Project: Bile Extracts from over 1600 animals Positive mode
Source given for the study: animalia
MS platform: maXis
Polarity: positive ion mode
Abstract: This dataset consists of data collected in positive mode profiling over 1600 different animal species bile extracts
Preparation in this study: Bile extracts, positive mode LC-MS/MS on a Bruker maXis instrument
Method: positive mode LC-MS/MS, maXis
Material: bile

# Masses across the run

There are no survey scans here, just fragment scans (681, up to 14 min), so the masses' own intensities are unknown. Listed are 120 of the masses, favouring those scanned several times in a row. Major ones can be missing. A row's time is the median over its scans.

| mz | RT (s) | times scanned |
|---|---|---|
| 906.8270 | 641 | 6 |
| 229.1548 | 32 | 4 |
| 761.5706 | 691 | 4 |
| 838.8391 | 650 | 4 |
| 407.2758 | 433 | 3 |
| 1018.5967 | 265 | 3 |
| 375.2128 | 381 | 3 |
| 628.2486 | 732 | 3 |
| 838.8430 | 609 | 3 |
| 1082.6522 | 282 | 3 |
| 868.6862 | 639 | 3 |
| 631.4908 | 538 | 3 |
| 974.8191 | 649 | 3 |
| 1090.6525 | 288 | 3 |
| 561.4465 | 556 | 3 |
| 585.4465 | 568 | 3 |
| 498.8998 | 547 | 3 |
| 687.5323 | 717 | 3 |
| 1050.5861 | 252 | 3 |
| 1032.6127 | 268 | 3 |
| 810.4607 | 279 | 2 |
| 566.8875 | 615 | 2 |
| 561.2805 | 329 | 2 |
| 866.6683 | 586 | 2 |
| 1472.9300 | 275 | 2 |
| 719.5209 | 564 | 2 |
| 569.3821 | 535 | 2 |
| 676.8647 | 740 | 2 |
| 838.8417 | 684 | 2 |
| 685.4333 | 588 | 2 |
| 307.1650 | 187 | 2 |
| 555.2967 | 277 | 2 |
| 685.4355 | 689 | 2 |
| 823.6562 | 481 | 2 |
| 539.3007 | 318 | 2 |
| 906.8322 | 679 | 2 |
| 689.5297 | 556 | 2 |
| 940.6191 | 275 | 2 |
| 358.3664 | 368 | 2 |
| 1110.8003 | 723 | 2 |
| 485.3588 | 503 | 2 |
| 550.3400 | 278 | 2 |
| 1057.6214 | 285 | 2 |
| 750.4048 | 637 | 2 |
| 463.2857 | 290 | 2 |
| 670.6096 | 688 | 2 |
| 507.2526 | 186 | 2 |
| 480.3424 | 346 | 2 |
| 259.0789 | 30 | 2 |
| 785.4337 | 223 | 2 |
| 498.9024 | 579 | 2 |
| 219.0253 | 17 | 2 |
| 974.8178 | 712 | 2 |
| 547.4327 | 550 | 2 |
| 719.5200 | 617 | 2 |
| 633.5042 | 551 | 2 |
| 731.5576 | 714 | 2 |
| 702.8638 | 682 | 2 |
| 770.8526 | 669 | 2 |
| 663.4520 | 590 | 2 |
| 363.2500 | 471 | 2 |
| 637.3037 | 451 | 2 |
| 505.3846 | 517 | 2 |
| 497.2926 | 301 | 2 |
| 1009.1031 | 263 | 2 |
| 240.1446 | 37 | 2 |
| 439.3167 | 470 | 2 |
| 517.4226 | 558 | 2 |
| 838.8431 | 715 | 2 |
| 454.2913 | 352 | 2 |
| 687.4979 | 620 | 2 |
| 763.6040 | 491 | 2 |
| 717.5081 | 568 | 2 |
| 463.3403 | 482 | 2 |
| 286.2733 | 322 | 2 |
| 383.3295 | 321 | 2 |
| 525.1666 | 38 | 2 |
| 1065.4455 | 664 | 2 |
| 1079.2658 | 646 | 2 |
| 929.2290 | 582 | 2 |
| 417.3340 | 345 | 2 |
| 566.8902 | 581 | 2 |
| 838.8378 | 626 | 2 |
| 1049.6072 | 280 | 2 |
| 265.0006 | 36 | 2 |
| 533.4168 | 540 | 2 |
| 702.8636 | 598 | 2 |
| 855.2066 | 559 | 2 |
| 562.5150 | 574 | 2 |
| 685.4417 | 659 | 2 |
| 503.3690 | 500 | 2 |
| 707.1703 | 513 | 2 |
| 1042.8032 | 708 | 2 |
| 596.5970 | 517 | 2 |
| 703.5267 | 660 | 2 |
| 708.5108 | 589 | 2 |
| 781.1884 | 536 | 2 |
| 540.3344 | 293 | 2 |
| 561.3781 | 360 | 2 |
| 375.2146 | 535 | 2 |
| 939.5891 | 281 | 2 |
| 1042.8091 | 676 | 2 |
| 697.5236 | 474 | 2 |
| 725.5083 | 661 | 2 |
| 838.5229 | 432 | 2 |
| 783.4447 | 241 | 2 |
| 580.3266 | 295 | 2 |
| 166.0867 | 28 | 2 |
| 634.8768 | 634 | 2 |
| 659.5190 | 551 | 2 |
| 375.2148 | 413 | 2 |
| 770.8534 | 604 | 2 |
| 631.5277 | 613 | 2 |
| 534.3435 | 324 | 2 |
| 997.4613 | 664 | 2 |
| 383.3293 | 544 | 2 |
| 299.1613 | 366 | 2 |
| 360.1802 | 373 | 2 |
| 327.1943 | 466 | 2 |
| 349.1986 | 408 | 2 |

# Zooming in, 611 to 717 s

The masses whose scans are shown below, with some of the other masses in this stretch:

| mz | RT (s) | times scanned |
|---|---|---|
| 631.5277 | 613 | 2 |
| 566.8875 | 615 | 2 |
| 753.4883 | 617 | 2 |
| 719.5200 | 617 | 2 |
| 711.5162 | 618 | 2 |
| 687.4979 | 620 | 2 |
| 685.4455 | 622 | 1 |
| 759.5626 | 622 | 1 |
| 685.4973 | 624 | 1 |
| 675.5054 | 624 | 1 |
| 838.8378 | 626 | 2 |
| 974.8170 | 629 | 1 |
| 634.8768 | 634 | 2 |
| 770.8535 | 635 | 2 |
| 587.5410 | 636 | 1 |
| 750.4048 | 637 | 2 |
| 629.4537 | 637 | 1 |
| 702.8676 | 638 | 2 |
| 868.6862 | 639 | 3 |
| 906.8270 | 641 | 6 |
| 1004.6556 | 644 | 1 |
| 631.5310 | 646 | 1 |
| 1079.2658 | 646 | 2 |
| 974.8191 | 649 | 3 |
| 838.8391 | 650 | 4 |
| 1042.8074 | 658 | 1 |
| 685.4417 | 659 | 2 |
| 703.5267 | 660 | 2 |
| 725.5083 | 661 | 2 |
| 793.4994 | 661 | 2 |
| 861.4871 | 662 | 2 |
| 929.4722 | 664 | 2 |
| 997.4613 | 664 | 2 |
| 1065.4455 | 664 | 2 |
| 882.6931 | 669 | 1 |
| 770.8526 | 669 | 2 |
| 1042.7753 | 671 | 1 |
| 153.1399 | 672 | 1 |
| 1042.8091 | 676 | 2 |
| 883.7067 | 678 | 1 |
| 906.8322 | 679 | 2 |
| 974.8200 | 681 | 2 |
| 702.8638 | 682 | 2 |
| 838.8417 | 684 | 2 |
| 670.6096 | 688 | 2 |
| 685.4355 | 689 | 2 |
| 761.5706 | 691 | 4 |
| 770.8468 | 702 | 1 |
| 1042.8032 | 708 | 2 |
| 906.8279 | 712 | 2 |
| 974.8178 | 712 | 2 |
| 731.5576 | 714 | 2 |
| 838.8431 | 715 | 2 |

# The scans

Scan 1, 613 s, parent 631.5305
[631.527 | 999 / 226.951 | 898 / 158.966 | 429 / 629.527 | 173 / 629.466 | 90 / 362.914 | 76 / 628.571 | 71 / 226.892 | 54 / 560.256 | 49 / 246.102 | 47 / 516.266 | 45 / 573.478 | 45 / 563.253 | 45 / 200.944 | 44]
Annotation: Reads as inorganic or metal-containing ion. This scan alone may not settle the call. Confidence 0.78.

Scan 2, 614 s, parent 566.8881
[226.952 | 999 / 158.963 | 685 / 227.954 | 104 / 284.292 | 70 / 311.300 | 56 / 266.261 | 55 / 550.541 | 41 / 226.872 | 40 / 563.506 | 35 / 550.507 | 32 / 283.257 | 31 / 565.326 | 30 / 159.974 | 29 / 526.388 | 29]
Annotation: Reads as salt cluster ion. Confidence 0.80.

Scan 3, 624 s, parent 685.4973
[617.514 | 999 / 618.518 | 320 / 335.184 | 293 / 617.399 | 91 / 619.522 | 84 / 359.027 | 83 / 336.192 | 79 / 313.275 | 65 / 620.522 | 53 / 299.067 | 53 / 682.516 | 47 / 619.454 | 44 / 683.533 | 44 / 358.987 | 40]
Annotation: Reads as siloxane background ion. This scan alone may not settle the call. Confidence 0.91.

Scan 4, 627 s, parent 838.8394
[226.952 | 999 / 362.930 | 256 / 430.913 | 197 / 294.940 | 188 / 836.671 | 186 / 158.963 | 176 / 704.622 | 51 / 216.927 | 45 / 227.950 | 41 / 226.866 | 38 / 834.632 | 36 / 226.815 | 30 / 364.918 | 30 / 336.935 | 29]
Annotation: Reads as salt cluster ion. Confidence 0.89.

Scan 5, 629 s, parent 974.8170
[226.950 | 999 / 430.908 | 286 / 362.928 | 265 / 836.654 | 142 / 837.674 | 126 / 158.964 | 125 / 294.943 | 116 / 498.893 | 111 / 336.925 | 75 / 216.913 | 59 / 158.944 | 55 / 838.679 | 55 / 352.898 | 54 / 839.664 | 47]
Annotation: Best ion formula, uncertain: C63H108NO6+. Some main peaks are unassigned, so the spectrum may be mixed.

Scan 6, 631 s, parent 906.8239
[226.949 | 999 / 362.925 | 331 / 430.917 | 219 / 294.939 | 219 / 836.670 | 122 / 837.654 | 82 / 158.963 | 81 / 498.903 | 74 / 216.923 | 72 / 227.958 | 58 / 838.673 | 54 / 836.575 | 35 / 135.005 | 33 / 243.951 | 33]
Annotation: Reads as salt cluster ion. Confidence 0.90.

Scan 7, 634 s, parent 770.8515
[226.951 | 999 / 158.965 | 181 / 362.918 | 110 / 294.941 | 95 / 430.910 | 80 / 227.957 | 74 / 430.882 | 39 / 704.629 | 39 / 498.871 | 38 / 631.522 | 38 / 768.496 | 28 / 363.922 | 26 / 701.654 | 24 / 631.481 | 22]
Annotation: Reads as salt cluster ion. Confidence 0.90.

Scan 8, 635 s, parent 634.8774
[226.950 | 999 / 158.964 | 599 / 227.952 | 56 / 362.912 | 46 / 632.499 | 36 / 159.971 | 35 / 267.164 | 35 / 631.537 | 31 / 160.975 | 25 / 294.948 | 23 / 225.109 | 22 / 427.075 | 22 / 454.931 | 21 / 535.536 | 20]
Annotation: Reads as salt cluster ion. Confidence 0.80.

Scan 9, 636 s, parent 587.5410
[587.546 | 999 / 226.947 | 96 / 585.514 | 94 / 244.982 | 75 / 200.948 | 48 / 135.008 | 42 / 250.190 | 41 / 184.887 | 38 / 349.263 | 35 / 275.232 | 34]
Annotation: Reads as inorganic or metal-containing ion. This scan alone may not settle the call. Confidence 0.78.

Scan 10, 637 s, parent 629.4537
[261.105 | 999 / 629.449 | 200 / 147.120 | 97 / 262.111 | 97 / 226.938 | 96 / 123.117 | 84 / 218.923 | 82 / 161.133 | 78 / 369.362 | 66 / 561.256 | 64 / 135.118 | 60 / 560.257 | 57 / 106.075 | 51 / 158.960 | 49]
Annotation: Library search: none. Formula: undetermined. By mass alone: 161.133 C12H17+, 135.118 C10H15+.

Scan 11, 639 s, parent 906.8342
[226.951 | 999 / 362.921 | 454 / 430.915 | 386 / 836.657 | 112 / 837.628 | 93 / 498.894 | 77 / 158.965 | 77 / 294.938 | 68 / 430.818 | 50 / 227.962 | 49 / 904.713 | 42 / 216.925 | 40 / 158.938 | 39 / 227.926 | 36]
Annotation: Likely salt cluster ion: C13H9O22F6Na12+. This scan alone may not settle the call. Confidence 0.78.

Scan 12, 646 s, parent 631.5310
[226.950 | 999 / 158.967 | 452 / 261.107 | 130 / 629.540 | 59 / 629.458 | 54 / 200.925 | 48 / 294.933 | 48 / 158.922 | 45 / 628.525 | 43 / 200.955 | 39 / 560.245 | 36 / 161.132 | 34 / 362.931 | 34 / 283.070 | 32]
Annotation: Reads as inorganic or metal-containing ion. This scan alone may not settle the call. Confidence 0.78.

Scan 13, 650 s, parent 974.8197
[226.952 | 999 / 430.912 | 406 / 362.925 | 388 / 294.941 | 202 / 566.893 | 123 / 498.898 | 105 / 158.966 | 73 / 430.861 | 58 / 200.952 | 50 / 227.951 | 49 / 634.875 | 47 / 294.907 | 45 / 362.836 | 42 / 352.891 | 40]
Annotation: Best ion formula, uncertain: C63H108NO6+. This scan alone may not settle the call. Some main peaks are unassigned, so the spectrum may be mixed.

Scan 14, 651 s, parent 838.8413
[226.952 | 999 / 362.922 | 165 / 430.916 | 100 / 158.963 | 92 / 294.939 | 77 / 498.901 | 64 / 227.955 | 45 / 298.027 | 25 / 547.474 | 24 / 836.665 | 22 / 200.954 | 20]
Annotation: Reads as salt cluster ion. Confidence 0.89.

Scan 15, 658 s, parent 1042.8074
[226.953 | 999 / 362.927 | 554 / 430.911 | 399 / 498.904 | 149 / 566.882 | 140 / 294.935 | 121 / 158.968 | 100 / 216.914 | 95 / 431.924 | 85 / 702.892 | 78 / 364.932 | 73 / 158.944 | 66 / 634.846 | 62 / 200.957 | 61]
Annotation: Reads as salt cluster ion. Confidence 0.70.

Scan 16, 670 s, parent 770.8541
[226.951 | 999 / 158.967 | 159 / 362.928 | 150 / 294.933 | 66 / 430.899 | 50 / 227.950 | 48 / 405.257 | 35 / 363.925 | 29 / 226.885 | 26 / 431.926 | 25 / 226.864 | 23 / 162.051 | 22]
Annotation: Reads as salt cluster ion. This scan alone may not settle the call. Confidence 0.88.

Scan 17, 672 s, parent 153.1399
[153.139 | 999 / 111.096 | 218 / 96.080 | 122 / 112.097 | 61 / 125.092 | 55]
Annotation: The ion is C9H17N2+.

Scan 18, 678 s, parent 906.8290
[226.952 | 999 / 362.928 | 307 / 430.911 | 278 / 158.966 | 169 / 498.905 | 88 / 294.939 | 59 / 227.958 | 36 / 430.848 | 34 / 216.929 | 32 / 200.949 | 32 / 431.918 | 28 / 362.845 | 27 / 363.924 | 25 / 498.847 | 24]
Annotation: Reads as salt cluster ion. Confidence 0.90.

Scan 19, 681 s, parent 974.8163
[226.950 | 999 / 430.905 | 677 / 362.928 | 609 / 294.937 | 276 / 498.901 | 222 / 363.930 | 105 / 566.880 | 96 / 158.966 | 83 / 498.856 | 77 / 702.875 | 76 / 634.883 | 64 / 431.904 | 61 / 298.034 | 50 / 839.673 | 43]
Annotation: Best ion formula, uncertain: C63H108NO6+. This scan alone may not settle the call. Some main peaks are unassigned, so the spectrum may be mixed.

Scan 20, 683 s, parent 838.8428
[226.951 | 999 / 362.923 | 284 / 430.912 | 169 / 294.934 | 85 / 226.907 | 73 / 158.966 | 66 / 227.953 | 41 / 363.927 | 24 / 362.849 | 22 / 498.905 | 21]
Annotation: Reads as salt cluster ion. Confidence 0.89.

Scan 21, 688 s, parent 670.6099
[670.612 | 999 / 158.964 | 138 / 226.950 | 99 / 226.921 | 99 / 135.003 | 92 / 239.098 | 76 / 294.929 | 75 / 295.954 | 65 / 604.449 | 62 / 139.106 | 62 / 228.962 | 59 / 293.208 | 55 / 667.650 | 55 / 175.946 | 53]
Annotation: Best ion formula, uncertain: C44H80NO3+. This scan alone may not settle the call.

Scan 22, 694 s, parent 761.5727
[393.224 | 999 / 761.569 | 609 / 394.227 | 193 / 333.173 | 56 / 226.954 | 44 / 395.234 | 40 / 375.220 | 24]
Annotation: Best ion formula, uncertain: C47H78NaO6+. Confidence 0.64. Class: Steroids and steroid derivatives.
Possible structures for C47H78O6 [M+Na]+ (probability): CCCCCC(O)C=CC1C(O)CC(O)C1CC(=O)CCCCC(=O)OC1CCC2(C)C(=CCC3C2CCC2(C)C(C(C)CCCC(C)C)CCC32)C1, p=44%; CCCCCC(O)C=CC1OC(O)CC(O)C1CC=CCCCC(=O)OC1CCC2(C)C(=CCC3C2CCC2(C)C(C(C)CCCC(C)C)CCC32)C1, p=4%; none of these, p=52%
Peak formulas, by exact mass: 333.173 C19H25O5+; 761.569 precursor

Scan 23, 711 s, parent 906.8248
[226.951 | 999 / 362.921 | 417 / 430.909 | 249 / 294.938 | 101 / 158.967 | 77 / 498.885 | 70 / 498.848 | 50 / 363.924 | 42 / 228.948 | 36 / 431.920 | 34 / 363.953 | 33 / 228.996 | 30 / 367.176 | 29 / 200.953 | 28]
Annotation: Reads as salt cluster ion. Confidence 0.90.

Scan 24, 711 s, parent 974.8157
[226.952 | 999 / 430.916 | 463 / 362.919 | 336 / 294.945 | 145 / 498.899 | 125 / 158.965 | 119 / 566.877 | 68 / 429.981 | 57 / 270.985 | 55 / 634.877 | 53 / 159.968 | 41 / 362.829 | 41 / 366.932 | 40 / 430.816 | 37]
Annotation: Best ion formula, uncertain: C63H108NO6+. This scan alone may not settle the call. Some main peaks are unassigned, so the spectrum may be mixed.

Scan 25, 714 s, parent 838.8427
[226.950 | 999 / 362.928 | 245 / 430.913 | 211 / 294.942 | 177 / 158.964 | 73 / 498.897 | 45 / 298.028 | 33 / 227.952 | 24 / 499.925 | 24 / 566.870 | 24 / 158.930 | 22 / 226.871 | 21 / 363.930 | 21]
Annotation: Reads as salt cluster ion. Confidence 0.89.

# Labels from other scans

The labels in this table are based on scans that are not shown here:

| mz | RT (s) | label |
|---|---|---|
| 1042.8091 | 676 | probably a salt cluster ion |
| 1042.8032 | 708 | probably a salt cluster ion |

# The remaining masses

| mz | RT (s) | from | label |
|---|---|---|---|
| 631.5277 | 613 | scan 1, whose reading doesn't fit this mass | no label |
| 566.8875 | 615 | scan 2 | probably a salt cluster ion |
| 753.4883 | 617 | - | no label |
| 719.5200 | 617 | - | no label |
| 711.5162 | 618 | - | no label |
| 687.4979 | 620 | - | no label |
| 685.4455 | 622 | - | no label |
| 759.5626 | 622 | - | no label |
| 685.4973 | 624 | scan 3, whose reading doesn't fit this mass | no label |
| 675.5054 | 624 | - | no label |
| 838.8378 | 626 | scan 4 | probably a salt cluster ion |
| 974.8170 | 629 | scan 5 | tentatively C63H108NO6+ (the spectrum may be mixed) |
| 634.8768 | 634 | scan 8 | probably a salt cluster ion |
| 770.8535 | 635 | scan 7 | probably a salt cluster ion |
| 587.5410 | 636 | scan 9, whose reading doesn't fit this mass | no label |
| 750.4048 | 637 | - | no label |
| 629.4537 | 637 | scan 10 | no label |
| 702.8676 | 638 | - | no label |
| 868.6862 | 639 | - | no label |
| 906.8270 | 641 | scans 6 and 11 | probably a salt cluster ion |
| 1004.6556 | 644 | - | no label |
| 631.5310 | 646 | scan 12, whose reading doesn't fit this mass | no label |
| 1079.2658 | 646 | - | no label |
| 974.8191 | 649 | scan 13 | tentatively C63H108NO6+ (the spectrum may be mixed) |
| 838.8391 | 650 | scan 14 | probably a salt cluster ion |
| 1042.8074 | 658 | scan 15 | probably a salt cluster ion |
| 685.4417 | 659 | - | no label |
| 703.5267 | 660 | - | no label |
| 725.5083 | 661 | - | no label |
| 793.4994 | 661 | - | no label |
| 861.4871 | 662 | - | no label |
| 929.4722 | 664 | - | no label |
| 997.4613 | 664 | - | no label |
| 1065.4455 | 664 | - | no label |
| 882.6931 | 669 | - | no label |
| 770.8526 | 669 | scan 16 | probably a salt cluster ion |
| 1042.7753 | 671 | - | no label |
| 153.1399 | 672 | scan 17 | probably C9H17N2+ |
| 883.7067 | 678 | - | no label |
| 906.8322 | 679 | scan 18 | probably a salt cluster ion |
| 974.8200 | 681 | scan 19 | tentatively C63H108NO6+ (the spectrum may be mixed) |
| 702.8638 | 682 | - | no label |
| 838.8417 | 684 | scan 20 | probably a salt cluster ion |
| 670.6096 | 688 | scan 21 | tentatively C44H80NO3+ |
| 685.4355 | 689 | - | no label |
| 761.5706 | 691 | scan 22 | tentatively C47H78NaO6+ |
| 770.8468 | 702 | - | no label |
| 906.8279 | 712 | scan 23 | probably a salt cluster ion |
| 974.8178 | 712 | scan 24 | tentatively C63H108NO6+ (the spectrum may be mixed) |
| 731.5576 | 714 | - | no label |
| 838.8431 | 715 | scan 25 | probably a salt cluster ion |